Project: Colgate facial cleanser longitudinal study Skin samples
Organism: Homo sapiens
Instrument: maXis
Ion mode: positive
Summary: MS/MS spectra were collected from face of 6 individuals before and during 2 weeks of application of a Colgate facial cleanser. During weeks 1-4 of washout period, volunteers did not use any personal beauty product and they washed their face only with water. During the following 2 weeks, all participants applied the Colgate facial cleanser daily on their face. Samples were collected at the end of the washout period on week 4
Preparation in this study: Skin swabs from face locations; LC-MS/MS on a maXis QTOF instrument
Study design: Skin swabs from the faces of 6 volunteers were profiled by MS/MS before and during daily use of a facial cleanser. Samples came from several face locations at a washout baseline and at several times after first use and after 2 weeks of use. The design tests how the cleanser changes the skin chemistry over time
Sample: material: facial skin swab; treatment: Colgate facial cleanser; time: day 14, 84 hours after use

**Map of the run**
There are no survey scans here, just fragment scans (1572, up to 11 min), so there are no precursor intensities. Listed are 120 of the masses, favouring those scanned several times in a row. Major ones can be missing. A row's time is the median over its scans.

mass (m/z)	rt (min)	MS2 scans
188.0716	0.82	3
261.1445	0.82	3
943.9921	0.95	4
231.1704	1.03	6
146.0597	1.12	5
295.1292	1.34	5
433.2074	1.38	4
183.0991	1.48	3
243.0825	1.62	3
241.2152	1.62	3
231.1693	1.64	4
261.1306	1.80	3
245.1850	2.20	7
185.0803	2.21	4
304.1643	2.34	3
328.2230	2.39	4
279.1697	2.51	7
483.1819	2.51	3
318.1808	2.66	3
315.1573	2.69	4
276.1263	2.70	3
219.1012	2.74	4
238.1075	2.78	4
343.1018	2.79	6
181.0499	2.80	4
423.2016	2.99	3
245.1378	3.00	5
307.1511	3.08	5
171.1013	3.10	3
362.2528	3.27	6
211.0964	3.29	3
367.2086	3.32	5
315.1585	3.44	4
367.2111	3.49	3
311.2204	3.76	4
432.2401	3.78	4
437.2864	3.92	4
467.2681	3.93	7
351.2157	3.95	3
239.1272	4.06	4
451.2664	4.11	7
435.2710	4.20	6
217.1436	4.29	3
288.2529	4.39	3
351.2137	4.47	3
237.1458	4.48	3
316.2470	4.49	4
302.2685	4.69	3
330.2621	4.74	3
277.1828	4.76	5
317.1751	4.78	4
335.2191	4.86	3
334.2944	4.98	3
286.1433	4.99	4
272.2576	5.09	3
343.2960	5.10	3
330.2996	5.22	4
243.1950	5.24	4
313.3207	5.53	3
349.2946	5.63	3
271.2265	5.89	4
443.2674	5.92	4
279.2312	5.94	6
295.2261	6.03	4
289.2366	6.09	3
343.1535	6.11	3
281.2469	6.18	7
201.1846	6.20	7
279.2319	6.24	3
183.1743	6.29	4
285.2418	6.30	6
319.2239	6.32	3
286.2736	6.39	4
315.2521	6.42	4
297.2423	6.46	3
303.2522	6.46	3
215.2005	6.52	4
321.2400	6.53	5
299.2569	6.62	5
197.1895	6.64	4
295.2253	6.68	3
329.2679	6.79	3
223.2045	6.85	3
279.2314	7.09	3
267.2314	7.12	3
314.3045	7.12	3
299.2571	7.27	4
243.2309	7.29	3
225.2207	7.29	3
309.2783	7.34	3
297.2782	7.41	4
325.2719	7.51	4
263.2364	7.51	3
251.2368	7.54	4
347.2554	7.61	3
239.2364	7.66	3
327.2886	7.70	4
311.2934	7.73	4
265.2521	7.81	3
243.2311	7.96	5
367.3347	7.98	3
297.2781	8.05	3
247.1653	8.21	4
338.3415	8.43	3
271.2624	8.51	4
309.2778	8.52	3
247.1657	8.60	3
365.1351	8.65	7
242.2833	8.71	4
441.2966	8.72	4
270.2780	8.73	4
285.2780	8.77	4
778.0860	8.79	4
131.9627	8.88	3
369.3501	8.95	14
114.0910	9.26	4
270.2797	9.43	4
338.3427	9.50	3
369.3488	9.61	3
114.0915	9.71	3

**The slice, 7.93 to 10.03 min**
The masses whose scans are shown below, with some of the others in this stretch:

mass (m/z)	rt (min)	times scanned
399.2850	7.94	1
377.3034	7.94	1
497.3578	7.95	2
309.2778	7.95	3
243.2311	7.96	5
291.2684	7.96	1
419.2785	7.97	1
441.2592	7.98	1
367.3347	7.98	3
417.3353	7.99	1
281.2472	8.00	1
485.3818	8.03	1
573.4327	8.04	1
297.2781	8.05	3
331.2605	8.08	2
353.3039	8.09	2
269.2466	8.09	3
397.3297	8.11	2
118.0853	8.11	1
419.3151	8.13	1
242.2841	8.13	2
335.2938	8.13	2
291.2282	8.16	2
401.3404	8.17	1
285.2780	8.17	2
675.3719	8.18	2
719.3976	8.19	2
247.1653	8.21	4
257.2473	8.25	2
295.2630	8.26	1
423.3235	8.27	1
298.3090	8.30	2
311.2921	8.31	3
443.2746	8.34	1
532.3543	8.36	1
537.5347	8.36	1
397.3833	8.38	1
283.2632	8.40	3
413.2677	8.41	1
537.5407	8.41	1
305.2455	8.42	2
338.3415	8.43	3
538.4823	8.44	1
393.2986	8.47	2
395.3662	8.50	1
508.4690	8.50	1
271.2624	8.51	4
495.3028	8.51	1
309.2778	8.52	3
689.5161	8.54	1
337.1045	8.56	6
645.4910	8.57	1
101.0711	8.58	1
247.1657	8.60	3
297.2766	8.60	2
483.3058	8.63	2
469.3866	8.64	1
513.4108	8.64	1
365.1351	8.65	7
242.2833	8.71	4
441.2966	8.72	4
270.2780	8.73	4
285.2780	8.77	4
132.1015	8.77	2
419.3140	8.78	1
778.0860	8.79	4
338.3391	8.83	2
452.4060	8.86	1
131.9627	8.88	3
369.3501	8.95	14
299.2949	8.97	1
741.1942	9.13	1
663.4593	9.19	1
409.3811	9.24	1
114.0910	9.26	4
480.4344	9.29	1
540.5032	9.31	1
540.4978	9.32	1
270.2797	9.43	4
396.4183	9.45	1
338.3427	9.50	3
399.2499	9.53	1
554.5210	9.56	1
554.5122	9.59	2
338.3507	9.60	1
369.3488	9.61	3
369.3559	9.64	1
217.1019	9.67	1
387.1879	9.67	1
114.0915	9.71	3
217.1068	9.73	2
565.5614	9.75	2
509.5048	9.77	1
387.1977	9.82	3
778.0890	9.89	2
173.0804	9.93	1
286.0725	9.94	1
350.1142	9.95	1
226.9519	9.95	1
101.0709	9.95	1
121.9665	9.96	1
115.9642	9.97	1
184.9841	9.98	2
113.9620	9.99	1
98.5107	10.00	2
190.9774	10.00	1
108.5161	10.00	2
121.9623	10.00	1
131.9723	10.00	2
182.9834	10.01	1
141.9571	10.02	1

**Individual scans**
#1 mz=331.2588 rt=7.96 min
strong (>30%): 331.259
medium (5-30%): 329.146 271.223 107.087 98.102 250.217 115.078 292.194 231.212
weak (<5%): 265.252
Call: Composition C20H36NaO2+; not identified further. This ion alone may not settle the call.

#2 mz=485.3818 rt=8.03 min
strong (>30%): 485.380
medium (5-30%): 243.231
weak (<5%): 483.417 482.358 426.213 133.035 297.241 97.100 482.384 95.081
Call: Ion C26H54NaO6+, likely [M+Na]+ of C26H54O6; structure open. This ion alone may not settle the call.

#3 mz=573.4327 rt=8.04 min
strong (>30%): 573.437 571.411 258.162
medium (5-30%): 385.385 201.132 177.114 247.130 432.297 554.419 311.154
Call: Tentative composition C30H62NaO8+. This ion alone may not settle the call. Some main peaks are unassigned, so the spectrum may be mixed.

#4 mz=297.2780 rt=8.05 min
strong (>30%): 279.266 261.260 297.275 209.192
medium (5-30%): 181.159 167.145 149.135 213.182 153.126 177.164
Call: Peaks explained: 279.266 C19H35O+, 261.260 C19H33+, 181.159 C12H21O+, 153.126 C10H17O+. Composition C19H37O2+; not identified further.

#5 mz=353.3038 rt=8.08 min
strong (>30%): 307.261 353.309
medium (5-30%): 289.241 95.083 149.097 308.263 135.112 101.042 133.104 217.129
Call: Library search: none. Tentative formulas, best first: C22H41O3+ 0.46. Precursor loses C2H6O to 307.261. Low-mass fragments fit 149.097 C10H13O+, 135.112 C5H15N2O2+.

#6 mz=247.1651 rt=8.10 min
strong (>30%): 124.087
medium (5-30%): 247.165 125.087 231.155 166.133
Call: Composition C12H19N6+; not identified further. This scan alone may not settle the call.

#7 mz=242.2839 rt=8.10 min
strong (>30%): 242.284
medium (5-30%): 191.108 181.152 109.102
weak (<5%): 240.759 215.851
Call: Composition C16H36N+; not identified further.

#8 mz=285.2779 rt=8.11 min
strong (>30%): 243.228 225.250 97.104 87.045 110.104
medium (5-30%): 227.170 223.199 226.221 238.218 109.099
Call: Tentative composition C18H37O2+. This scan alone may not settle the call.

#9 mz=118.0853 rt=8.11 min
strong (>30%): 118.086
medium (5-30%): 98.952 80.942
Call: Tentative composition C5H12NO2+. This scan alone may not settle the call.

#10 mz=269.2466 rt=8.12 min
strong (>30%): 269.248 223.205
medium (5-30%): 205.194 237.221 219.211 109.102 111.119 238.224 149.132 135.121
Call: Tentatively the lipid FA 16:1 methyl ester (C17H32O2, [M+H]+).

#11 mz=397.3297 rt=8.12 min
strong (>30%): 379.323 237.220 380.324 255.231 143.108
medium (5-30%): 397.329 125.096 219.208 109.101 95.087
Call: Assigned ions: 379.323 C24H43O3+, 255.231 C16H31O2+, 237.220 C16H29O+, 143.108 C8H15O2+. Tentative composition C24H45O4+.

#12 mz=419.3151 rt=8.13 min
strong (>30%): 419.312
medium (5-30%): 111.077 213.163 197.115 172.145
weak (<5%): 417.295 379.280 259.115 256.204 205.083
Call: Tentative composition C24H44NaO4+. This scan alone may not settle the call.

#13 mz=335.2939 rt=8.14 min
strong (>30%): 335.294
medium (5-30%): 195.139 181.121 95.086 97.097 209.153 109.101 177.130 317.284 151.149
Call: Assigned ions: 317.284 C22H37O+, 209.153 C13H21O2+, 195.139 C12H19O2+, 181.121 C11H17O2+, 109.101 C8H13+, 95.086 C7H11+. Composition C22H39O2+; not identified further.

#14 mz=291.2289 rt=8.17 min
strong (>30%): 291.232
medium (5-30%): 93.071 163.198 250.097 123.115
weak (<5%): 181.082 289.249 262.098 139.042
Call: Composition C17H32NaO2+; not identified further. This ion alone may not settle the call.

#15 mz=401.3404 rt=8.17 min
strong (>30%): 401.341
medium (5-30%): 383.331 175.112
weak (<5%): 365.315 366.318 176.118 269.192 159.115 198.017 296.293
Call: Assigned ions: 383.331 C27H43O+, 175.112 C12H15O+. Composition C27H45O2+; not identified further.

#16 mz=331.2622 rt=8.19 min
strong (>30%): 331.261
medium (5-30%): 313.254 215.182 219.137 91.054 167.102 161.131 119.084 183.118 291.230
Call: Assigned ions: 313.254 C22H33O+, 219.137 C14H19O2+. Composition C22H35O2+; not identified further.

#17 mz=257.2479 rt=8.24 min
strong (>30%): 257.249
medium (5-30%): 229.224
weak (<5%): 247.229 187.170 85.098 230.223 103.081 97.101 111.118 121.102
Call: Fragments: 187.170 C11H23O2+, 121.102 C9H13+, 97.101 C7H13+. Ion C16H33O2+, likely [M+H]+ of C16H32O2; structure open.

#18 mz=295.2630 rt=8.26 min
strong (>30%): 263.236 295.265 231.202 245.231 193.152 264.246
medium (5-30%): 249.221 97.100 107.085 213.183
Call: Fragments: 263.236 C18H31O+, 249.221 C17H29O+, 107.085 C8H11+, 97.100 C7H13+. Composition C19H35O2+; not identified further. Some main peaks are unassigned, so the spectrum may be mixed.

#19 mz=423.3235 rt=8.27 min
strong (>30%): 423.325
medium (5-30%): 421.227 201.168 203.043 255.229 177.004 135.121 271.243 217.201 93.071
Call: Tentative composition C29H43O2+. This scan alone may not settle the call. Some main peaks are unassigned, so the spectrum may be mixed.

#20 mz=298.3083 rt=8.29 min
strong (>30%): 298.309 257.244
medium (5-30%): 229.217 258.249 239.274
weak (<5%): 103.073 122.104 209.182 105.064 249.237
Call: Composition C19H40NO+; not identified further. This scan alone may not settle the call.

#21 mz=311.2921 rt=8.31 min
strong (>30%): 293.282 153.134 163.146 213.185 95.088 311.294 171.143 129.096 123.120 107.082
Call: Tentative composition C20H39O2+. Some main peaks are unassigned, so the spectrum may be mixed.

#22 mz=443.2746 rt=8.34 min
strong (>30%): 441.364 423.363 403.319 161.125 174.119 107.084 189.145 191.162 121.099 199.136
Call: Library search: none. Formula: undetermined.

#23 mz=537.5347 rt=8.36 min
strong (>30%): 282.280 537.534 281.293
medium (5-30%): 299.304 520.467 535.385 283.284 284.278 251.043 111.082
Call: Ion C34H69N2O2+, likely [M+H]+ of C34H68N2O2; structure open.
Structure candidates for C34H68N2O2 [M+H]+, most likely first: N-[2-(hexadecanoylamino)ethyl]hexadecanamide, CCCCCCCCCCCCCCCC(=O)NCCNC(=O)CCCCCCCCCCCCCCC, p=0.29; 2-hexyl-N-[2-(2-hexyldecanoylamino)ethyl]decanamide, CCCCCCCCC(CCCCCC)C(=O)NCCNC(=O)C(CCCCCC)CCCCCCCC, p=0.07; 18-(hexadecanoylamino)octadecanamide, CCCCCCCCCCCCCCCC(=O)NCCCCCCCCCCCCCCCCCC(N)=O, p=0.03; something else, p=0.61

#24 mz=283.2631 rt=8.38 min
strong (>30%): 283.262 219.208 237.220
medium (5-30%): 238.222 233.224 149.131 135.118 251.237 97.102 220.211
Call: Composition C18H35O2+; not identified further. This scan alone may not settle the call.

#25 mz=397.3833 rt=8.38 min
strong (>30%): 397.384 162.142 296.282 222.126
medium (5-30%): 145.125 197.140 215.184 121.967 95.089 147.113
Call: Tentative composition C29H49+. This scan alone may not settle the call. Some main peaks are unassigned, so the spectrum may be mixed.

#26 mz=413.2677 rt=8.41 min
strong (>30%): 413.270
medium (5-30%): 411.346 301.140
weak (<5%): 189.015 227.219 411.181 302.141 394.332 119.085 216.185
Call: Assigned product ions: 301.140 C16H22NaO4+, 189.015 C8H6NaO4+, 119.085 C9H11+. Tentative composition C24H38NaO4+.

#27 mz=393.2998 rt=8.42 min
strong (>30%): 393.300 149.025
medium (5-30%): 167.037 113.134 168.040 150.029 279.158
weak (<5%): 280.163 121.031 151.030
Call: Composition C24H41O4+; not identified further. This scan alone may not settle the call.

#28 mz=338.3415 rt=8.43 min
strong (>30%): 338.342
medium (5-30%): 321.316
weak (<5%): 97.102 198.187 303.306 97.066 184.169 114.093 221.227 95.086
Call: Tentatively the lipid FA 22:1 amide (C22H43NO, [M+H]+).

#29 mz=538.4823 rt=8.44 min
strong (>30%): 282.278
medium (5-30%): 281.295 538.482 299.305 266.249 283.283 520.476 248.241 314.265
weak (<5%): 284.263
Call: Tentative composition C33H64NO4+. This scan alone may not settle the call.

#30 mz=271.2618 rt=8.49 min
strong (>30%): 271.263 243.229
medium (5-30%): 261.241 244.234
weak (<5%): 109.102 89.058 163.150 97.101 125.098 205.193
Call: Composition C17H35O2+; not identified further. This scan alone may not settle the call.

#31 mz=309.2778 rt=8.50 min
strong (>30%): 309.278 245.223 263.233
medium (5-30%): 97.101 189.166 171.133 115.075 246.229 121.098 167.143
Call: Tentative composition C20H37O2+.

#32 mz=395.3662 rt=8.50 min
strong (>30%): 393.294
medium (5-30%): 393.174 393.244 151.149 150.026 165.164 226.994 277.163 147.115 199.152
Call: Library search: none. Formula: undetermined. Low-mass fragments fit 165.164 C12H21+, 151.149 C11H19+.

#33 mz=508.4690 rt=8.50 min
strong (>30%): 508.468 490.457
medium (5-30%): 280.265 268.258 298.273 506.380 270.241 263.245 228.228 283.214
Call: Composition C32H62NO3+; not identified further. This scan alone may not settle the call.

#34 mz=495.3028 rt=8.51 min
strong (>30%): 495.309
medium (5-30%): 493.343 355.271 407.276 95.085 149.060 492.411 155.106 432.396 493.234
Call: Tentative composition C24H48O8P+. This scan alone may not settle the call.

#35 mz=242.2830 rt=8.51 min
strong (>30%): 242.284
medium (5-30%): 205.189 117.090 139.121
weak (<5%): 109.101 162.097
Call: Tentative composition C16H36N+.

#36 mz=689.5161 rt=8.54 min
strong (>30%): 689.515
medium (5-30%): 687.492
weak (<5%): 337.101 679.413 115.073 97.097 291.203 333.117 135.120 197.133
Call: Tentative composition C36H74NaO10+. This ion alone may not settle the call.

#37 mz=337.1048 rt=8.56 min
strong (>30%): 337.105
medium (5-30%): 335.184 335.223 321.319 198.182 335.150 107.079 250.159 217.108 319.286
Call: Tentative composition C18H18NaO5+. This scan alone may not settle the call.

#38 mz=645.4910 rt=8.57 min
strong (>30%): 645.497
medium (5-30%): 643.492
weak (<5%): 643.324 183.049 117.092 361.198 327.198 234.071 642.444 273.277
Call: Tentative composition C34H70NaO9+. This ion alone may not settle the call.

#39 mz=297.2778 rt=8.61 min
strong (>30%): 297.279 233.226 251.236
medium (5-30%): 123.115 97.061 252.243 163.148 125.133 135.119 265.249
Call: Likely the lipid FA 17:1 ethyl ester (C19H36O2, [M+H]+).

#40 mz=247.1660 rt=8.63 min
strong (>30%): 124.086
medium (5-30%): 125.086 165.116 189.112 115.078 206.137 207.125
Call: Composition C12H19N6+; not identified further. This scan alone may not settle the call.

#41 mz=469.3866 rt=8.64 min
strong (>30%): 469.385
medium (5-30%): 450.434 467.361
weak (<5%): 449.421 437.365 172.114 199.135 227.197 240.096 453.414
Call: Composition C26H54NaO5+; not identified further. This ion alone may not settle the call.

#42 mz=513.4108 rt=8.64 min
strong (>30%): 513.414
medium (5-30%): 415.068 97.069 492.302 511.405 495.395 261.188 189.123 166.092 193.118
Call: Tentative composition C28H58NaO6+. This ion alone may not settle the call.

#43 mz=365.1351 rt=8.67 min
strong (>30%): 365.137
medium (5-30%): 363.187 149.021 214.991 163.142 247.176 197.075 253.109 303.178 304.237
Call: Composition C20H22NaO5+; not identified further. This ion alone may not settle the call.

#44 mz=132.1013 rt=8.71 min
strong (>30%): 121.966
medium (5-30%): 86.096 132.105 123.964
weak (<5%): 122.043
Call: Tentative composition C6H14NO2+. This scan alone may not settle the call. Some main peaks are unassigned, so the spectrum may be mixed.

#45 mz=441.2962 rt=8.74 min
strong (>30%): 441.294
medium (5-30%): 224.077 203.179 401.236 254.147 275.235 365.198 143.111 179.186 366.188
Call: Composition C26H42NaO4+; not identified further. This ion alone may not settle the call.

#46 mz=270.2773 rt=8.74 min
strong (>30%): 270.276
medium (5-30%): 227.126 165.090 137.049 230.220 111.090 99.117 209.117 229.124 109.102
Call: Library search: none. Formula: undetermined. Low-mass fragments fit 99.117 C7H15+.

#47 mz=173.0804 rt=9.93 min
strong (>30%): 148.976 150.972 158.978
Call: Tentative composition C8H13O4+.

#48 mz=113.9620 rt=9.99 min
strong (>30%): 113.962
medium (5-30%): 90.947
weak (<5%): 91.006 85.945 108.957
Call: Likely inorganic or metal-containing ion. This scan alone may not settle the call.

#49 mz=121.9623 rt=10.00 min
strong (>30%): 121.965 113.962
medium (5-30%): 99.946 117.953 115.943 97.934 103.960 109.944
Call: Likely inorganic or metal-containing ion.

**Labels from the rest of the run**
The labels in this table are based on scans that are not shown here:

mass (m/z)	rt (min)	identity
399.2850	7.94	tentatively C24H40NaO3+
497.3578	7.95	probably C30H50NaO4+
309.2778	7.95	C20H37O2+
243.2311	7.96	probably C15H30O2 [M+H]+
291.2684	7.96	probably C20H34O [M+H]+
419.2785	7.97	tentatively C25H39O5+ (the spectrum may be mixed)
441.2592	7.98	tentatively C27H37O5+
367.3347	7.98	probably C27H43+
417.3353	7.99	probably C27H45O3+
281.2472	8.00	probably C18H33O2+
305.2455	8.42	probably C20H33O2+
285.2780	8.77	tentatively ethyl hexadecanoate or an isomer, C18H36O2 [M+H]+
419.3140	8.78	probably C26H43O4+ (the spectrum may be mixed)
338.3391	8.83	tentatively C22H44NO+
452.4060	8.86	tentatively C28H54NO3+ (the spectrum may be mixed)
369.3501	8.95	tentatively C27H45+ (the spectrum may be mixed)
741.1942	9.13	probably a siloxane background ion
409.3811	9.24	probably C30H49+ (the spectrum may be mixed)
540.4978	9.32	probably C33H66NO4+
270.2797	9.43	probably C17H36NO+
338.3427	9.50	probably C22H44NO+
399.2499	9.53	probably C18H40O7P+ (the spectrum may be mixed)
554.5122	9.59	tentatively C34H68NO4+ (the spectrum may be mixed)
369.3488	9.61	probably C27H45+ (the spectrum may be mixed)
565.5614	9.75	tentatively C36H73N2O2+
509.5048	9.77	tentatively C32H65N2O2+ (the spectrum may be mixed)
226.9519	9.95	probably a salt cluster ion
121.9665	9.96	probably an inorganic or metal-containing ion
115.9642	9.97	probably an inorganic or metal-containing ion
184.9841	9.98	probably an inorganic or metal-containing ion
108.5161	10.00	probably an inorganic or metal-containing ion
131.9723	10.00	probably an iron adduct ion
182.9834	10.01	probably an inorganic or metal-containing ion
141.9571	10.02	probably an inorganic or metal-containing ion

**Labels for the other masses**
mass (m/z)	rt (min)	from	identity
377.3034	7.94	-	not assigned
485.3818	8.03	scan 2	probably C26H54O6 [M+Na]+
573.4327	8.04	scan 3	tentatively C30H62NaO8+ (the spectrum may be mixed)
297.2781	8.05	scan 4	C19H37O2+
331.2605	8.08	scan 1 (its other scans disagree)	probably C20H36NaO2+
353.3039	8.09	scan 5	not assigned
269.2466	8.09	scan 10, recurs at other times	tentatively FA 16:1 methyl ester, C17H32O2 [M+H]+ (perhaps background, or a peak's tail)
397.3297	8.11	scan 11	tentatively C24H45O4+
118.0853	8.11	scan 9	tentatively C5H12NO2+
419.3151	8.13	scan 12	tentatively C24H44NaO4+
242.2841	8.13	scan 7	probably C16H36N+
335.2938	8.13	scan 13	C22H39O2+
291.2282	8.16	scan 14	probably C17H32NaO2+
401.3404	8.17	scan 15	probably C27H45O2+
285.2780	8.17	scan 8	tentatively C18H37O2+
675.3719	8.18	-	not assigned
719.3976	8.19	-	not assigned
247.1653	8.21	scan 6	probably C12H19N6+
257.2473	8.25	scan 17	probably C16H32O2 [M+H]+
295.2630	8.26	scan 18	probably C19H35O2+ (the spectrum may be mixed)
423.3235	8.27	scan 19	tentatively C29H43O2+ (the spectrum may be mixed)
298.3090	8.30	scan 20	probably C19H40NO+
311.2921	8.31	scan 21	tentatively C20H39O2+ (the spectrum may be mixed)
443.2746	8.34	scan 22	not assigned
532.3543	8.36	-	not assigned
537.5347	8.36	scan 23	probably C34H68N2O2 [M+H]+
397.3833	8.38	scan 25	tentatively C29H49+ (the spectrum may be mixed)
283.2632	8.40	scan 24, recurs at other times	probably C18H35O2+ (perhaps background, or a peak's tail)
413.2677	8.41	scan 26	tentatively C24H38NaO4+
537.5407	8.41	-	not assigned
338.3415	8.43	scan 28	tentatively FA 22:1 amide, C22H43NO [M+H]+, usually a lab contaminant
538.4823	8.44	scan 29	tentatively C33H64NO4+
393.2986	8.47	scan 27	probably C24H41O4+
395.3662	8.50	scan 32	not assigned
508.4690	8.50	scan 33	probably C32H62NO3+
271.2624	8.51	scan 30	probably C17H35O2+
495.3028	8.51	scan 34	tentatively C24H48O8P+
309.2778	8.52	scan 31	tentatively C20H37O2+
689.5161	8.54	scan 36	tentatively C36H74NaO10+, in a PEG-type series, so probably a contaminant
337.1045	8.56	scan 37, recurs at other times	tentatively C18H18NaO5+ (perhaps background, or a peak's tail)
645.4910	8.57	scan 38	tentatively C34H70NaO9+, in a PEG-type series, so probably a contaminant
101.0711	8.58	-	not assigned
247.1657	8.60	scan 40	probably C12H19N6+
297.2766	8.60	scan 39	likely FA 17:1 ethyl ester, C19H36O2 [M+H]+
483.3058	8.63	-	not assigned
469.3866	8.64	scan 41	probably C26H54NaO5+, in a PEG-type series, so probably a contaminant
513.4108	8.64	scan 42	tentatively C28H58NaO6+, in a PEG-type series, so probably a contaminant
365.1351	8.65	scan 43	probably C20H22NaO5+
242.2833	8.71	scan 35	tentatively C16H36N+
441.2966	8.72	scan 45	probably C26H42NaO4+
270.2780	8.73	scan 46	not assigned
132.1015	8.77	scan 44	tentatively C6H14NO2+ (the spectrum may be mixed)
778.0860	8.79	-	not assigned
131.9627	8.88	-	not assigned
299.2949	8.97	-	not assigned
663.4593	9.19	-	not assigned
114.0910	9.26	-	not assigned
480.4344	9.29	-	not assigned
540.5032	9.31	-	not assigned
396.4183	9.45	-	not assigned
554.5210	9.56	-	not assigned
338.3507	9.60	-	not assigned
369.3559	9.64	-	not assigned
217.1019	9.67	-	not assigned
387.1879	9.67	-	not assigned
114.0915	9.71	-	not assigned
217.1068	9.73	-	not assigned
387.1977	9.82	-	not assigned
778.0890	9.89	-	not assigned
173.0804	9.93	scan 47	tentatively C8H13O4+
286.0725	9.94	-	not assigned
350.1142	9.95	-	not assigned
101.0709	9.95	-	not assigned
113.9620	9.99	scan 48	probably an inorganic or metal-containing ion
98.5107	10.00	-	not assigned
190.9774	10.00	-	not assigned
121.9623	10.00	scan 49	probably an inorganic or metal-containing ion